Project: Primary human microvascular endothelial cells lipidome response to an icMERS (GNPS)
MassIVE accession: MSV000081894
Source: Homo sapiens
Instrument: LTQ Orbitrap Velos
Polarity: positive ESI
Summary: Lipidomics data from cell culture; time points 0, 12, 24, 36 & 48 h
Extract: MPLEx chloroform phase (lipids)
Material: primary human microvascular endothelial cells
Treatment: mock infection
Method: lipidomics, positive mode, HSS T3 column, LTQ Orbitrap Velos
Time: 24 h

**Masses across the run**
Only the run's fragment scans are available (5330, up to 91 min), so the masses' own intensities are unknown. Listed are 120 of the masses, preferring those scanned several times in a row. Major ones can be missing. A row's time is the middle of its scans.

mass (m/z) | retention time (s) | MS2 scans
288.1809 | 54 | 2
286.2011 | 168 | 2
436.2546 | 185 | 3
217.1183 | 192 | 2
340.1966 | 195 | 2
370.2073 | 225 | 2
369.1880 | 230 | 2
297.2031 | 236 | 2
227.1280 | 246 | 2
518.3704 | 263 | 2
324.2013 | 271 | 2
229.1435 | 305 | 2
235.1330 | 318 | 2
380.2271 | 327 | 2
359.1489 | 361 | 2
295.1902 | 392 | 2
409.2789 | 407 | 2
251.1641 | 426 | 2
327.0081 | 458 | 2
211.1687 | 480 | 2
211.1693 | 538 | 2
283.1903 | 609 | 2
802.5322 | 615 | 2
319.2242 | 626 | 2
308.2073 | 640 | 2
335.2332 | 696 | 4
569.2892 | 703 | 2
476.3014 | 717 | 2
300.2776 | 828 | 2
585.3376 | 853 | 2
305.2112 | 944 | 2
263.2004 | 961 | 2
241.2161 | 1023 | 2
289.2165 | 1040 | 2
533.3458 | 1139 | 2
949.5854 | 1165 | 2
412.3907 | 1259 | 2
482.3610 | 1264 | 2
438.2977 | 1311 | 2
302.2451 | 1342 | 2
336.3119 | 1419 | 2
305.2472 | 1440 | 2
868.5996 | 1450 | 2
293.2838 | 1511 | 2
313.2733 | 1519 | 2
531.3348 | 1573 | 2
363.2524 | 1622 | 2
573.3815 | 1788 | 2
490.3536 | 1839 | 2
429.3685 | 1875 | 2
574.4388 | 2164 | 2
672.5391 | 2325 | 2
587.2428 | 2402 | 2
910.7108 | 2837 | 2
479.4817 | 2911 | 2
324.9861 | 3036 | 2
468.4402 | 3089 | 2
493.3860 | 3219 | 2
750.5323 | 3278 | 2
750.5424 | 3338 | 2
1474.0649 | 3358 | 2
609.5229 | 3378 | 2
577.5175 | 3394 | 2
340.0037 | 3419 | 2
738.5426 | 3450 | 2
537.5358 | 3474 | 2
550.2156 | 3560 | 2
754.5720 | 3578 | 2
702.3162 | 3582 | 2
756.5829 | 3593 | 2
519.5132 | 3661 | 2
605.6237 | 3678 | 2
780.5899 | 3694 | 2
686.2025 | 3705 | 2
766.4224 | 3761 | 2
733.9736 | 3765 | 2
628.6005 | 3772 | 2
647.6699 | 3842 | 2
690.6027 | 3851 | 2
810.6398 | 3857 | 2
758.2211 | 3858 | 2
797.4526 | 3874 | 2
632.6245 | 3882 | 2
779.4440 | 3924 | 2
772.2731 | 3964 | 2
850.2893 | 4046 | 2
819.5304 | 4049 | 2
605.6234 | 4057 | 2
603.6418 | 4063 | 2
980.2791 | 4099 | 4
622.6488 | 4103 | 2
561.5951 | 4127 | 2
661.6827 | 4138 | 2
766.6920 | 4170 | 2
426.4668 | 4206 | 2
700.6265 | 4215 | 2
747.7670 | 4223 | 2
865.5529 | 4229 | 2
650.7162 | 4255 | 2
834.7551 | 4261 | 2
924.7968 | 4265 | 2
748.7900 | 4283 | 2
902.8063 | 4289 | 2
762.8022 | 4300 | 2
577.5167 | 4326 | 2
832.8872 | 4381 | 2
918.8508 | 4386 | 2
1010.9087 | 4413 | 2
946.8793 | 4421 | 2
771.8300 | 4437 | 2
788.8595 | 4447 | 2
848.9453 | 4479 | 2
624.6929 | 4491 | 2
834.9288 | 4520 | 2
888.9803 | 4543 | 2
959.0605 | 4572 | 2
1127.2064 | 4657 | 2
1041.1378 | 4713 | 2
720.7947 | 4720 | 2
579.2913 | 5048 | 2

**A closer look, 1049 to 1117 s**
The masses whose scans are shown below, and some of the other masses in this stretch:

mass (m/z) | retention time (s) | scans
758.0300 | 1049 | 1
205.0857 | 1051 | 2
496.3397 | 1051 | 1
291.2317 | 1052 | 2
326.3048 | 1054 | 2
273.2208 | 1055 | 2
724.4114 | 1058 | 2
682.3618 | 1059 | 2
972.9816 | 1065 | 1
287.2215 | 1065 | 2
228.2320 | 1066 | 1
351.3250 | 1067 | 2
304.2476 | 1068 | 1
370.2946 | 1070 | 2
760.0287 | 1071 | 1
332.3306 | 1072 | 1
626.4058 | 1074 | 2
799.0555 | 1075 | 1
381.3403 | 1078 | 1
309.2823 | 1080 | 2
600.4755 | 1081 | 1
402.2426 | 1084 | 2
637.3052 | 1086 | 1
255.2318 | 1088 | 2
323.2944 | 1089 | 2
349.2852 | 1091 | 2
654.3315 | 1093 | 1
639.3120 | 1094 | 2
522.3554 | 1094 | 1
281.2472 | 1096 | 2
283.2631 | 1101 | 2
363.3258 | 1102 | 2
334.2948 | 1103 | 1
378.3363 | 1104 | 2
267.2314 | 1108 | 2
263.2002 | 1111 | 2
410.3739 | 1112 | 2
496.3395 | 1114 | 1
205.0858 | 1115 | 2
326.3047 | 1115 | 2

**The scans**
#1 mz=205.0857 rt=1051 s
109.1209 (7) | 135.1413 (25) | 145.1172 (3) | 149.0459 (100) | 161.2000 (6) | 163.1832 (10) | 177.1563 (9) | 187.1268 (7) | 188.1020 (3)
The ion is C12H13O3+. A better scan would help confirm this. Much of the strong signal is not assigned to this ion.

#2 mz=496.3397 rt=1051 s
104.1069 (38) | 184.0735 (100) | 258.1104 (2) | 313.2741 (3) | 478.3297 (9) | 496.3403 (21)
[M+H]+ of LPC 16:0, C24H50NO7P (rule-based lipid annotation).
Peak formulas, by exact mass: 496.3403 = C24H51NO7P+ precursor; 478.3297 = C24H49NO6P+ (loss of H2O); 184.0735 = C5H15NO4P+; 104.1069 = C5H14NO+

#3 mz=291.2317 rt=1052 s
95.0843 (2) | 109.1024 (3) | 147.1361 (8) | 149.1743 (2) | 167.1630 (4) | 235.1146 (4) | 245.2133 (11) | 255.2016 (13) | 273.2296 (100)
The ion is C19H31O2+. A better scan would help confirm this. Much of the strong signal is not assigned to this ion.

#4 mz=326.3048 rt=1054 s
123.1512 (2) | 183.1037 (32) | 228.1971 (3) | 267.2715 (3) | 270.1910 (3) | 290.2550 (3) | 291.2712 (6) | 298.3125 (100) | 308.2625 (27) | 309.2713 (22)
The ion is C20H40NO2+.

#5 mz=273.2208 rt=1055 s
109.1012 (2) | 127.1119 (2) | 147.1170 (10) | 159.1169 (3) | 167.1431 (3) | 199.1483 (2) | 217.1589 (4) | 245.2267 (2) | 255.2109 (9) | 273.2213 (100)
The ion is C19H29O+.
Peak formulas, by exact mass: 273.2213 = C19H29O+ precursor; 255.2109 = C19H27+ (loss of H2O); 245.2267 = C18H29+ (loss of CO); 217.1589 = C15H21O+ (loss of C4H8); 199.1483 = C15H19+ (loss of C4H10O); 167.1431 = C11H19O+ (loss of C8H10); 159.1169 = C12H15+ (loss of C7H14O); 147.1170 = C11H15+ (loss of C8H14O); 127.1119 = C8H15O+ (loss of C11H14); 109.1012 = C8H13+ (loss of C11H16O)

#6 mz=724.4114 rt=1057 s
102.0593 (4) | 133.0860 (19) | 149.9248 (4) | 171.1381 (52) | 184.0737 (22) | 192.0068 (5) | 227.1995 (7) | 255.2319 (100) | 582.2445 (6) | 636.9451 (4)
Small ions: 171.1381 C10H19O2+, 133.0860 C6H13O3+.

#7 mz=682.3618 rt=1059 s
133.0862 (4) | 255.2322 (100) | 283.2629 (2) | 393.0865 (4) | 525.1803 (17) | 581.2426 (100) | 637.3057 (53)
Losses from the precursor: C2H7N to 637.3057. Tentative formulas, best first: C31H56NO15+ 0.30; C35H56NO10S+ 0.09.

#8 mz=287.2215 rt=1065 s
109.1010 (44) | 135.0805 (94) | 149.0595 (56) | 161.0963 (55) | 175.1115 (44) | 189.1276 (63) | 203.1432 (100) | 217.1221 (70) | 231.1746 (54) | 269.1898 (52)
Tentative composition C16H31O4+. This spectrum alone may not be enough to confirm it.

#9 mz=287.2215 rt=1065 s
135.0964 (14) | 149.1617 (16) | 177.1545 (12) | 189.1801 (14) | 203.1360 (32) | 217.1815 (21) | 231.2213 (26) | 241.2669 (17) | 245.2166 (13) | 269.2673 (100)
Tentative composition C16H31O4+. Much of the strong signal is not assigned to this ion.

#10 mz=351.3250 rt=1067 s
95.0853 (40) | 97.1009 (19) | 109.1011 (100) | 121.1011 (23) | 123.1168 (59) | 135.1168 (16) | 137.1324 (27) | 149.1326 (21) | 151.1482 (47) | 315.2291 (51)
C23H43O2+; most likely C23H42O2 as [M+H]+. No structure assigned.
Peak formulas, by exact mass: 151.1482 = C11H19+; 149.1326 = C11H17+; 137.1324 = C10H17+; 135.1168 = C10H15+; 123.1168 = C9H15+; 121.1011 = C9H13+; 109.1011 = C8H13+; 97.1009 = C7H13+; 95.0853 = C7H11+

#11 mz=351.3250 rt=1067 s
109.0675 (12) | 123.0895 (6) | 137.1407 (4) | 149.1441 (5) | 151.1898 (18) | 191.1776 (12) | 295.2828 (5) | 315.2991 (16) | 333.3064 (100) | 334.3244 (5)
Tentative composition C23H43O2+. A better scan would help confirm this. Much of the strong signal is not assigned to this ion.

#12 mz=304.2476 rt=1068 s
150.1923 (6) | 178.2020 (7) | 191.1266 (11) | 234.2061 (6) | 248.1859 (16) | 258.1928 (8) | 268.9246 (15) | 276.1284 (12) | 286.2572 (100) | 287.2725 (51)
Tentative composition C16H34NO4+. A better scan would help confirm this. Much of the strong signal is not assigned to this ion.

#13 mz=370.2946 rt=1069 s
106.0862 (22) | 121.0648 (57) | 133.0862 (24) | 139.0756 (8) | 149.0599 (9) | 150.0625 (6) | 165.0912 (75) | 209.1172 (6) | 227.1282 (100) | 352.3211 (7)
The ion is C21H40NO4+.
Peak formulas, by exact mass: 227.1282 = C12H19O4+ (loss of C9H21N); 165.0912 = C10H13O2+; 149.0599 = C9H9O2+; 139.0756 = C8H11O2+; 121.0648 = C8H9O+

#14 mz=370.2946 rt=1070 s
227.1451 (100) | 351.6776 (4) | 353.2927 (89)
Tentative composition C21H40NO4+. Much of the strong signal is not assigned to this ion.

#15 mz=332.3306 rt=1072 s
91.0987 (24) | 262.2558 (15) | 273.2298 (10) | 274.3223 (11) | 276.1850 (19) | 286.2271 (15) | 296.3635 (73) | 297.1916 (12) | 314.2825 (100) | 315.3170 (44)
The ion is C23H42N+. A better scan would help confirm this.

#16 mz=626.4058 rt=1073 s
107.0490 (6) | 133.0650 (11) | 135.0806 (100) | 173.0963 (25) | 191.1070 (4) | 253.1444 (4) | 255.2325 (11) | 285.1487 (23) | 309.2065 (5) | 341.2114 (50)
C37H56NO7+; most likely C37H52O7 as [M+NH4]+. No structure assigned.
Peak formulas, by exact mass: 341.2114 = C22H29O3+; 309.2065 = C18H29O4+; 285.1487 = C18H21O3+; 255.2325 = C16H31O2+; 253.1444 = C14H21O4+; 191.1070 = C12H15O2+; 173.0963 = C12H13O+; 135.0806 = C9H11O+; 133.0650 = C9H9O+; 107.0490 = C7H7O+

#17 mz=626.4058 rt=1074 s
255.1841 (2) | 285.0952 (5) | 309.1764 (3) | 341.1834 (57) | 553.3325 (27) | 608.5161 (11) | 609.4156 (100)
The ion is C37H56NO7+. A better scan would help confirm this. Much of the strong signal is not assigned to this ion.

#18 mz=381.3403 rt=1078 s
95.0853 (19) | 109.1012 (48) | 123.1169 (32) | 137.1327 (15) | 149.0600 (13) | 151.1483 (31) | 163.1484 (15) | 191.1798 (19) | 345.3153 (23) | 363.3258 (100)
Small ions: 163.1484 C12H19+, 151.1483 C11H19+, 137.1327 C10H17+, 123.1169 C9H15+, 109.1012 C8H13+, 95.0853 C7H11+.

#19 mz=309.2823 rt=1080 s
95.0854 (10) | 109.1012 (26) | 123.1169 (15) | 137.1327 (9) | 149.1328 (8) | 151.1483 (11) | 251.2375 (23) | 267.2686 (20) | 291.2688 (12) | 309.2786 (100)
Small ions: 109.1012 C8H13+, 95.0854 C7H11+.

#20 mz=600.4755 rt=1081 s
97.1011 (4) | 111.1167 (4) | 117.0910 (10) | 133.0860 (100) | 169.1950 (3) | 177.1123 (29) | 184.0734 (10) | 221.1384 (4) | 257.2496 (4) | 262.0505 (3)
Small ions: 133.0860 C6H13O3+, 117.0910 C6H13O2+. Tentative formulas, best first: C34H67NO5P+ 0.08.

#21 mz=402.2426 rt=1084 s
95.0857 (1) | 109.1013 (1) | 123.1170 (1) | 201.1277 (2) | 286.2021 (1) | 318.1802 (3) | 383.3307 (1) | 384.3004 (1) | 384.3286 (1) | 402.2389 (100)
Small ions: 123.1170 C9H15+, 109.1013 C8H13+, 95.0857 C7H11+.

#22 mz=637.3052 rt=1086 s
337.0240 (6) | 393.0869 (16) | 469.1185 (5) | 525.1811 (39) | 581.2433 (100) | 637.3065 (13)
Losses from the precursor: C4H8 to 581.2433. Tentative formulas, best first: C29H49O15+ 0.74. Top candidate: [M+H]+ of C29H48O15. If C29H49O15+: peaks explained: 581.2433 C25H41O15+, 525.1811 C21H33O15+, 469.1185 C17H25O15+, 393.0869 C11H21O15+.

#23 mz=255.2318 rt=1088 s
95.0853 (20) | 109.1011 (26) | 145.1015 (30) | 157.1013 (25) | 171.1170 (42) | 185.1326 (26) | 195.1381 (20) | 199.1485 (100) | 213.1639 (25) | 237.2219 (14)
Losses from the precursor: H2O to 237.2219. Small ions: 109.1011 C8H13+, 95.0853 C7H11+.

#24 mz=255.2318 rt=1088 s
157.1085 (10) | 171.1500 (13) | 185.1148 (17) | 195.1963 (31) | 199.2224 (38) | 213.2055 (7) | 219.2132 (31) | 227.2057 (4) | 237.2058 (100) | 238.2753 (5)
Tentative composition C16H31O2+. A better scan would help confirm this. Much of the strong signal is not assigned to this ion.

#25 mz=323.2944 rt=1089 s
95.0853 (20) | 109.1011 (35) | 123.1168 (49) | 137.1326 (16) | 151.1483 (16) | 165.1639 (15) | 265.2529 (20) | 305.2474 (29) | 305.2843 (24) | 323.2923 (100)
The ion is C21H39O2+.
Peak formulas, by exact mass: 323.2923 = C21H39O2+ precursor; 305.2843 = C21H37O+ (loss of H2O); 265.2529 = C18H33O+ (loss of C3H6O); 165.1639 = C12H21+ (loss of C9H18O2); 151.1483 = C11H19+ (loss of C10H20O2); 137.1326 = C10H17+ (loss of C11H22O2); 123.1168 = C9H15+; 109.1011 = C8H13+; 95.0853 = C7H11+

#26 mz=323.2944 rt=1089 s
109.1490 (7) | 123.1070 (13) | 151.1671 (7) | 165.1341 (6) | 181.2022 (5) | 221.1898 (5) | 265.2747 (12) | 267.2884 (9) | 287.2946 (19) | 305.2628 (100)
The ion is C21H39O2+. A better scan would help confirm this. Much of the strong signal is not assigned to this ion.

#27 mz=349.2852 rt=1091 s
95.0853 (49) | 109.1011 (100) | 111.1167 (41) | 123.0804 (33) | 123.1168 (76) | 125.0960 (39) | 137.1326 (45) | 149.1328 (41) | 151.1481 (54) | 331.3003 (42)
Small ions: 151.1481 C11H19+, 149.1328 C11H17+, 137.1326 C10H17+, 125.0960 C8H13O+, 123.1168 C9H15+, 123.0804 C8H11O+, 111.1167 C8H15+, 109.1011 C8H13+, 95.0853 C7H11+. Tentative formulas, best first: C21H37N2O2+ 0.40.

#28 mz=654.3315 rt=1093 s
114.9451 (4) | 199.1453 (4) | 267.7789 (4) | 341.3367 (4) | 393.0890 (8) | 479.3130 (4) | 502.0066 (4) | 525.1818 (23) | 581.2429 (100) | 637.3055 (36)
Tentative composition C33H54NO8P2+.
Peak formulas, by exact mass: 637.3055 = C33H51O8P2+ (loss of NH3); 581.2429 = C29H43O8P2+ (loss of C4H11N); 525.1818 = C25H35O8P2+ (loss of C8H19N)
Ranked candidates for C33H50O8P2 [M+NH4]+: CC(C)(C)c1ccc(OP2(=O)OCC3(CO2)COP(=O)(Oc2ccc(C(C)(C)C)cc2C(C)(C)C)OC3)c(C(C)(C)C)c1 (33%); something else (67%)

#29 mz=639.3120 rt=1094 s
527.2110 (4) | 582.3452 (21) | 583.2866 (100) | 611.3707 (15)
Tentative formulas, best first: C31H47N2O12+ 0.31.

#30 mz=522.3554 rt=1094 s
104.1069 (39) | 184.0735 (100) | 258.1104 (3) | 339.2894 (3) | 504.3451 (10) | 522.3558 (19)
Fragments are those of a lysophosphatidylcholine. Mass fits LPC 18:1, C26H52NO7P, as [M+H]+.
Peak formulas, by exact mass: 522.3558 = C26H53NO7P+ precursor; 504.3451 = C26H51NO6P+ (loss of H2O); 184.0735 = C5H15NO4P+; 104.1069 = C5H14NO+

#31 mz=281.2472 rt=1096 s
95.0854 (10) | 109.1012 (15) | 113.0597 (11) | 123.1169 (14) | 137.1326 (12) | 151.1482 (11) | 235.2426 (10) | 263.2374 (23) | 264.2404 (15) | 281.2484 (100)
The ion is C18H33O2+.
Peak formulas, by exact mass: 281.2484 = C18H33O2+ precursor; 263.2374 = C18H31O+ (loss of H2O); 235.2426 = C17H31+ (loss of CH2O2); 151.1482 = C11H19+ (loss of C7H14O2); 137.1326 = C10H17+ (loss of C8H16O2); 123.1169 = C9H15+ (loss of C9H18O2); 113.0597 = C6H9O2+ (loss of C12H24); 109.1012 = C8H13+ (loss of C10H20O2); 95.0854 = C7H11+ (loss of C11H22O2)

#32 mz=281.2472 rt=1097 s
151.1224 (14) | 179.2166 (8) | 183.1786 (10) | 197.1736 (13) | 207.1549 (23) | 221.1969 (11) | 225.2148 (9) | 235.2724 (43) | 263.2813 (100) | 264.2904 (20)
Tentative composition C18H33O2+. A better scan would help confirm this. Much of the strong signal is not assigned to this ion.

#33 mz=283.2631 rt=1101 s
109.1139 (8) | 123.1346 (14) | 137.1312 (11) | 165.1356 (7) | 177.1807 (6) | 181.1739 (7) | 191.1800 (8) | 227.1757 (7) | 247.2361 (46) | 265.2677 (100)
Tentative composition C18H35O2+. Much of the strong signal is not assigned to this ion.

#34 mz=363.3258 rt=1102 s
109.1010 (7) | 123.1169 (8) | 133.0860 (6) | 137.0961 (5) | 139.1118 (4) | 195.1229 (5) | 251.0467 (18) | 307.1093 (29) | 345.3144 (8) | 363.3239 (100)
Tentative composition C24H43O2+.

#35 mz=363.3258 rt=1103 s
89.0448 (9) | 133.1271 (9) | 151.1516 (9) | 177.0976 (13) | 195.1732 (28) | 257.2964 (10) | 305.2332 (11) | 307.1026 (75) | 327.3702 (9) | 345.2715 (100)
Tentative composition C24H43O2+. A better scan would help confirm this. Much of the strong signal is not assigned to this ion.

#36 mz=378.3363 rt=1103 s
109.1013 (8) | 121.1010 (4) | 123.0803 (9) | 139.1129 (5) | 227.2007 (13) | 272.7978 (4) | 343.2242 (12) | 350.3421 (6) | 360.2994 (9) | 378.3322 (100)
The ion is C24H44NO2+.
Peak formulas, by exact mass: 350.3421 = C23H44NO+ (loss of CO); 227.2007 = C14H27O2+ (loss of C10H17N); 123.0803 = C8H11O+; 121.1010 = C9H13+; 109.1013 = C8H13+

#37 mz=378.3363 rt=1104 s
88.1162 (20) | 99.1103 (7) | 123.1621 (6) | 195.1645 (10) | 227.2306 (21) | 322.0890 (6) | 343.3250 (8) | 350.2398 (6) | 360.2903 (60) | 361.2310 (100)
Tentative composition C24H44NO2+. Much of the strong signal is not assigned to this ion.

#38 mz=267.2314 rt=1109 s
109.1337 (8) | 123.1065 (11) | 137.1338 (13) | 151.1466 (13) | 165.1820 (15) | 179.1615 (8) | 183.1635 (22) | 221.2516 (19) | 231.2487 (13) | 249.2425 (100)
The ion is C17H31O2+. A better scan would help confirm this. Much of the strong signal is not assigned to this ion.

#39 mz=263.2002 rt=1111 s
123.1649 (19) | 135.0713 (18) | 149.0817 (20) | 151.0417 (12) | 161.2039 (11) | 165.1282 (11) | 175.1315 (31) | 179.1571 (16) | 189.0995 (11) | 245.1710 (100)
The ion is C17H27O2+. A better scan would help confirm this. Much of the strong signal is not assigned to this ion.

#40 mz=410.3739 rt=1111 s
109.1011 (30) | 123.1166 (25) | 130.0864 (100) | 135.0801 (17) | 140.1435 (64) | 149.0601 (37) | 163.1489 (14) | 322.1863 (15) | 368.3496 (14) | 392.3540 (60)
Small ions: 140.1435 C9H18N+, 135.0801 C9H11O+, 130.0864 C6H12NO2+, 123.1166 C9H15+, 109.1011 C8H13+.

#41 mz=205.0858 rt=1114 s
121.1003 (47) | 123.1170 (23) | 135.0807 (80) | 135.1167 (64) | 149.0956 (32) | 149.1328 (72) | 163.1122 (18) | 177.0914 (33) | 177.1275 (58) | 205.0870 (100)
Tentative composition C12H13O3+.

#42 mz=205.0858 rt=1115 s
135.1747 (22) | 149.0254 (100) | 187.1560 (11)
C12H13O3+; most likely C12H12O3 as [M+H]+. No structure assigned. Much of the strong signal is not assigned to this ion.

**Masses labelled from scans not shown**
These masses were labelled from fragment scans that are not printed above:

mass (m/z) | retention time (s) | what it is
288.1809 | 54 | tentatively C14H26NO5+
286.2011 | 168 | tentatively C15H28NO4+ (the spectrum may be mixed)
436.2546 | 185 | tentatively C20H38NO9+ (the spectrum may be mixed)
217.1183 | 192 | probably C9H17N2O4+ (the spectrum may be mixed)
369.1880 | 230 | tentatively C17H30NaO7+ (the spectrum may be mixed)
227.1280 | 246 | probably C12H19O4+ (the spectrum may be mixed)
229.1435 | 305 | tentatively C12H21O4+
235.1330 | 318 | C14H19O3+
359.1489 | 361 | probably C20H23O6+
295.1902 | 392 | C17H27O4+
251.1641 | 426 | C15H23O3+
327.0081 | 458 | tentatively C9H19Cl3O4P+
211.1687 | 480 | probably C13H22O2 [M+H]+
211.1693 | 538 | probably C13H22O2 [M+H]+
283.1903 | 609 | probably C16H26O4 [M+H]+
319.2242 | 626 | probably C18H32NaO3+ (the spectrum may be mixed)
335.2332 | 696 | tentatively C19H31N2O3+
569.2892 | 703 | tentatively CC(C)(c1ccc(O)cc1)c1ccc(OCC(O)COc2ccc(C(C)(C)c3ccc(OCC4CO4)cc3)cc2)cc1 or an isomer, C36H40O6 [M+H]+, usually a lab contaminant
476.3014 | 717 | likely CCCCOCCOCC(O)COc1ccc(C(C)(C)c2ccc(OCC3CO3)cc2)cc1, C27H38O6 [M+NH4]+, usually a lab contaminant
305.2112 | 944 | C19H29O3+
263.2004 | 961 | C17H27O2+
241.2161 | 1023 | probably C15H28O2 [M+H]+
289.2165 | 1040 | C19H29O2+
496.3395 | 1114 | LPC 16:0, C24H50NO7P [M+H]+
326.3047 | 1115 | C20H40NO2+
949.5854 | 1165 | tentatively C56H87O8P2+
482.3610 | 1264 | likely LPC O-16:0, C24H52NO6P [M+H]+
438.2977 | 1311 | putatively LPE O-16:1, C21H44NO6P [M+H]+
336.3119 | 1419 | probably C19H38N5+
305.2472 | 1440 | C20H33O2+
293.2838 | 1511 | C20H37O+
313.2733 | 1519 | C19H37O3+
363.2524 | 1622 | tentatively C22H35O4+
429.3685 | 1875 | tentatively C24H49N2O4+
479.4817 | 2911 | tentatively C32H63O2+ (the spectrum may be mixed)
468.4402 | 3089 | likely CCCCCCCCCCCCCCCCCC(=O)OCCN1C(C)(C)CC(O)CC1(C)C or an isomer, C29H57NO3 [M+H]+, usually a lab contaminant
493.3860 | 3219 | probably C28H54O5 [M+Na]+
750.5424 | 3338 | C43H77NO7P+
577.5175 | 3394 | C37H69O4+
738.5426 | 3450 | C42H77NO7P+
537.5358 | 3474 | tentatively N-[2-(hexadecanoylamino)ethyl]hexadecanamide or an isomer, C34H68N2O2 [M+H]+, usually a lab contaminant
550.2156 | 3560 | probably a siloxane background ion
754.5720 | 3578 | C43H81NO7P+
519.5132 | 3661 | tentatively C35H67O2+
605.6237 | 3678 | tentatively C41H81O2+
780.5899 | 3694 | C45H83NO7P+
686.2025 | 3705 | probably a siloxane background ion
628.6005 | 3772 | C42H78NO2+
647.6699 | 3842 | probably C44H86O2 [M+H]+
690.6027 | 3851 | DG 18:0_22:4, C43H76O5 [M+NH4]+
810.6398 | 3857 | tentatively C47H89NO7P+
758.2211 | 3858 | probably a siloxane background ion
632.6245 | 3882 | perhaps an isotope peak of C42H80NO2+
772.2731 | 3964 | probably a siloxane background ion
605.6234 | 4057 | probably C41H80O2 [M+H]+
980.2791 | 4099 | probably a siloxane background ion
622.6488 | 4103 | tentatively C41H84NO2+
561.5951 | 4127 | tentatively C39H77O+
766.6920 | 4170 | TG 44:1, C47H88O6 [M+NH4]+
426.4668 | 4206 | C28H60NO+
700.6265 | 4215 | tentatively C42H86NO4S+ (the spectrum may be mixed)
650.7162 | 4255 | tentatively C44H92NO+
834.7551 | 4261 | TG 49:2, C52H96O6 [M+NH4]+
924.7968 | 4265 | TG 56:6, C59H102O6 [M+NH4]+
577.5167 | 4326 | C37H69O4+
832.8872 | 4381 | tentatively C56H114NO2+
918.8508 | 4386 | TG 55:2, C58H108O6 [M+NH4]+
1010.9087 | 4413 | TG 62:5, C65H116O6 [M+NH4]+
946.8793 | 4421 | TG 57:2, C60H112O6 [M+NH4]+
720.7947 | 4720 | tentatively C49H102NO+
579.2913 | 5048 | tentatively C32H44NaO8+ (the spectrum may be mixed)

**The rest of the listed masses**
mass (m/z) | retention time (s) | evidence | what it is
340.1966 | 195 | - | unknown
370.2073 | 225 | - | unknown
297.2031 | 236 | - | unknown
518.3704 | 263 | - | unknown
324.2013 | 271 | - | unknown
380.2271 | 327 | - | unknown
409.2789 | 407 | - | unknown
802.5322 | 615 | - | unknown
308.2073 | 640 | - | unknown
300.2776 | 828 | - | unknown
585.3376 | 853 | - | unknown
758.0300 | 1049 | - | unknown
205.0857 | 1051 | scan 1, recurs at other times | probably C12H13O3+ (the spectrum may be mixed) (perhaps background, or a peak's tail)
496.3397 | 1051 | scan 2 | LPC 16:0, C24H50NO7P [M+H]+
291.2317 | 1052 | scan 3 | probably C19H31O2+ (the spectrum may be mixed)
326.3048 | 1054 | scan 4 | probably C20H40NO2+
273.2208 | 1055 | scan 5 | C19H29O+
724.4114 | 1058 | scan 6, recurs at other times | unknown (perhaps background, or a peak's tail)
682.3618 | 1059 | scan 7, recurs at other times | unknown (perhaps background, or a peak's tail)
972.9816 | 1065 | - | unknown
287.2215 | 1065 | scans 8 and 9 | tentatively C16H31O4+
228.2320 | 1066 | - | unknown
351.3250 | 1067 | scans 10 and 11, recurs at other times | probably C23H42O2 [M+H]+ (perhaps background, or a peak's tail)
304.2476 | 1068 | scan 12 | tentatively C16H34NO4+ (the spectrum may be mixed)
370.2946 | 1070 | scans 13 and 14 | C21H40NO4+
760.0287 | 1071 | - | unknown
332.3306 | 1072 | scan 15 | probably C23H42N+
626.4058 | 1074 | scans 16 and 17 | probably C37H52O7 [M+NH4]+
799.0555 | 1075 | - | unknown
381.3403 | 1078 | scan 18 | unknown
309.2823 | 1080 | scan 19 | unknown
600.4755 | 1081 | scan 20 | unknown
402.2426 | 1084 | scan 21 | unknown
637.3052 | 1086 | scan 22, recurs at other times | unknown (perhaps background, or a peak's tail)
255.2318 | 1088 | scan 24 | tentatively C16H31O2+ (the spectrum may be mixed)
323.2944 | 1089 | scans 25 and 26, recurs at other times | C21H39O2+ (perhaps background, or a peak's tail)
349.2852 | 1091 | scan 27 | unknown
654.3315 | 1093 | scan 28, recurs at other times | tentatively C33H54NO8P2+ (perhaps background, or a peak's tail)
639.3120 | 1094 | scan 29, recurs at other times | unknown (perhaps background, or a peak's tail)
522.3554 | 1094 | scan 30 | LPC 18:1, C26H52NO7P [M+H]+
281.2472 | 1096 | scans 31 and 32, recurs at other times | C18H33O2+ (perhaps background, or a peak's tail)
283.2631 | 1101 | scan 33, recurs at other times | tentatively C18H35O2+ (the spectrum may be mixed) (perhaps background, or a peak's tail)
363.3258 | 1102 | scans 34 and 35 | tentatively C24H43O2+
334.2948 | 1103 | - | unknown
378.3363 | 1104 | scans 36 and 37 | C24H44NO2+
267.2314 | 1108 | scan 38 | probably C17H31O2+ (the spectrum may be mixed)
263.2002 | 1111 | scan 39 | probably C17H27O2+ (the spectrum may be mixed)
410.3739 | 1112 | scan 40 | unknown
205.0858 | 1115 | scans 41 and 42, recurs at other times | probably C12H12O3 [M+H]+ (the spectrum may be mixed) (perhaps background, or a peak's tail)
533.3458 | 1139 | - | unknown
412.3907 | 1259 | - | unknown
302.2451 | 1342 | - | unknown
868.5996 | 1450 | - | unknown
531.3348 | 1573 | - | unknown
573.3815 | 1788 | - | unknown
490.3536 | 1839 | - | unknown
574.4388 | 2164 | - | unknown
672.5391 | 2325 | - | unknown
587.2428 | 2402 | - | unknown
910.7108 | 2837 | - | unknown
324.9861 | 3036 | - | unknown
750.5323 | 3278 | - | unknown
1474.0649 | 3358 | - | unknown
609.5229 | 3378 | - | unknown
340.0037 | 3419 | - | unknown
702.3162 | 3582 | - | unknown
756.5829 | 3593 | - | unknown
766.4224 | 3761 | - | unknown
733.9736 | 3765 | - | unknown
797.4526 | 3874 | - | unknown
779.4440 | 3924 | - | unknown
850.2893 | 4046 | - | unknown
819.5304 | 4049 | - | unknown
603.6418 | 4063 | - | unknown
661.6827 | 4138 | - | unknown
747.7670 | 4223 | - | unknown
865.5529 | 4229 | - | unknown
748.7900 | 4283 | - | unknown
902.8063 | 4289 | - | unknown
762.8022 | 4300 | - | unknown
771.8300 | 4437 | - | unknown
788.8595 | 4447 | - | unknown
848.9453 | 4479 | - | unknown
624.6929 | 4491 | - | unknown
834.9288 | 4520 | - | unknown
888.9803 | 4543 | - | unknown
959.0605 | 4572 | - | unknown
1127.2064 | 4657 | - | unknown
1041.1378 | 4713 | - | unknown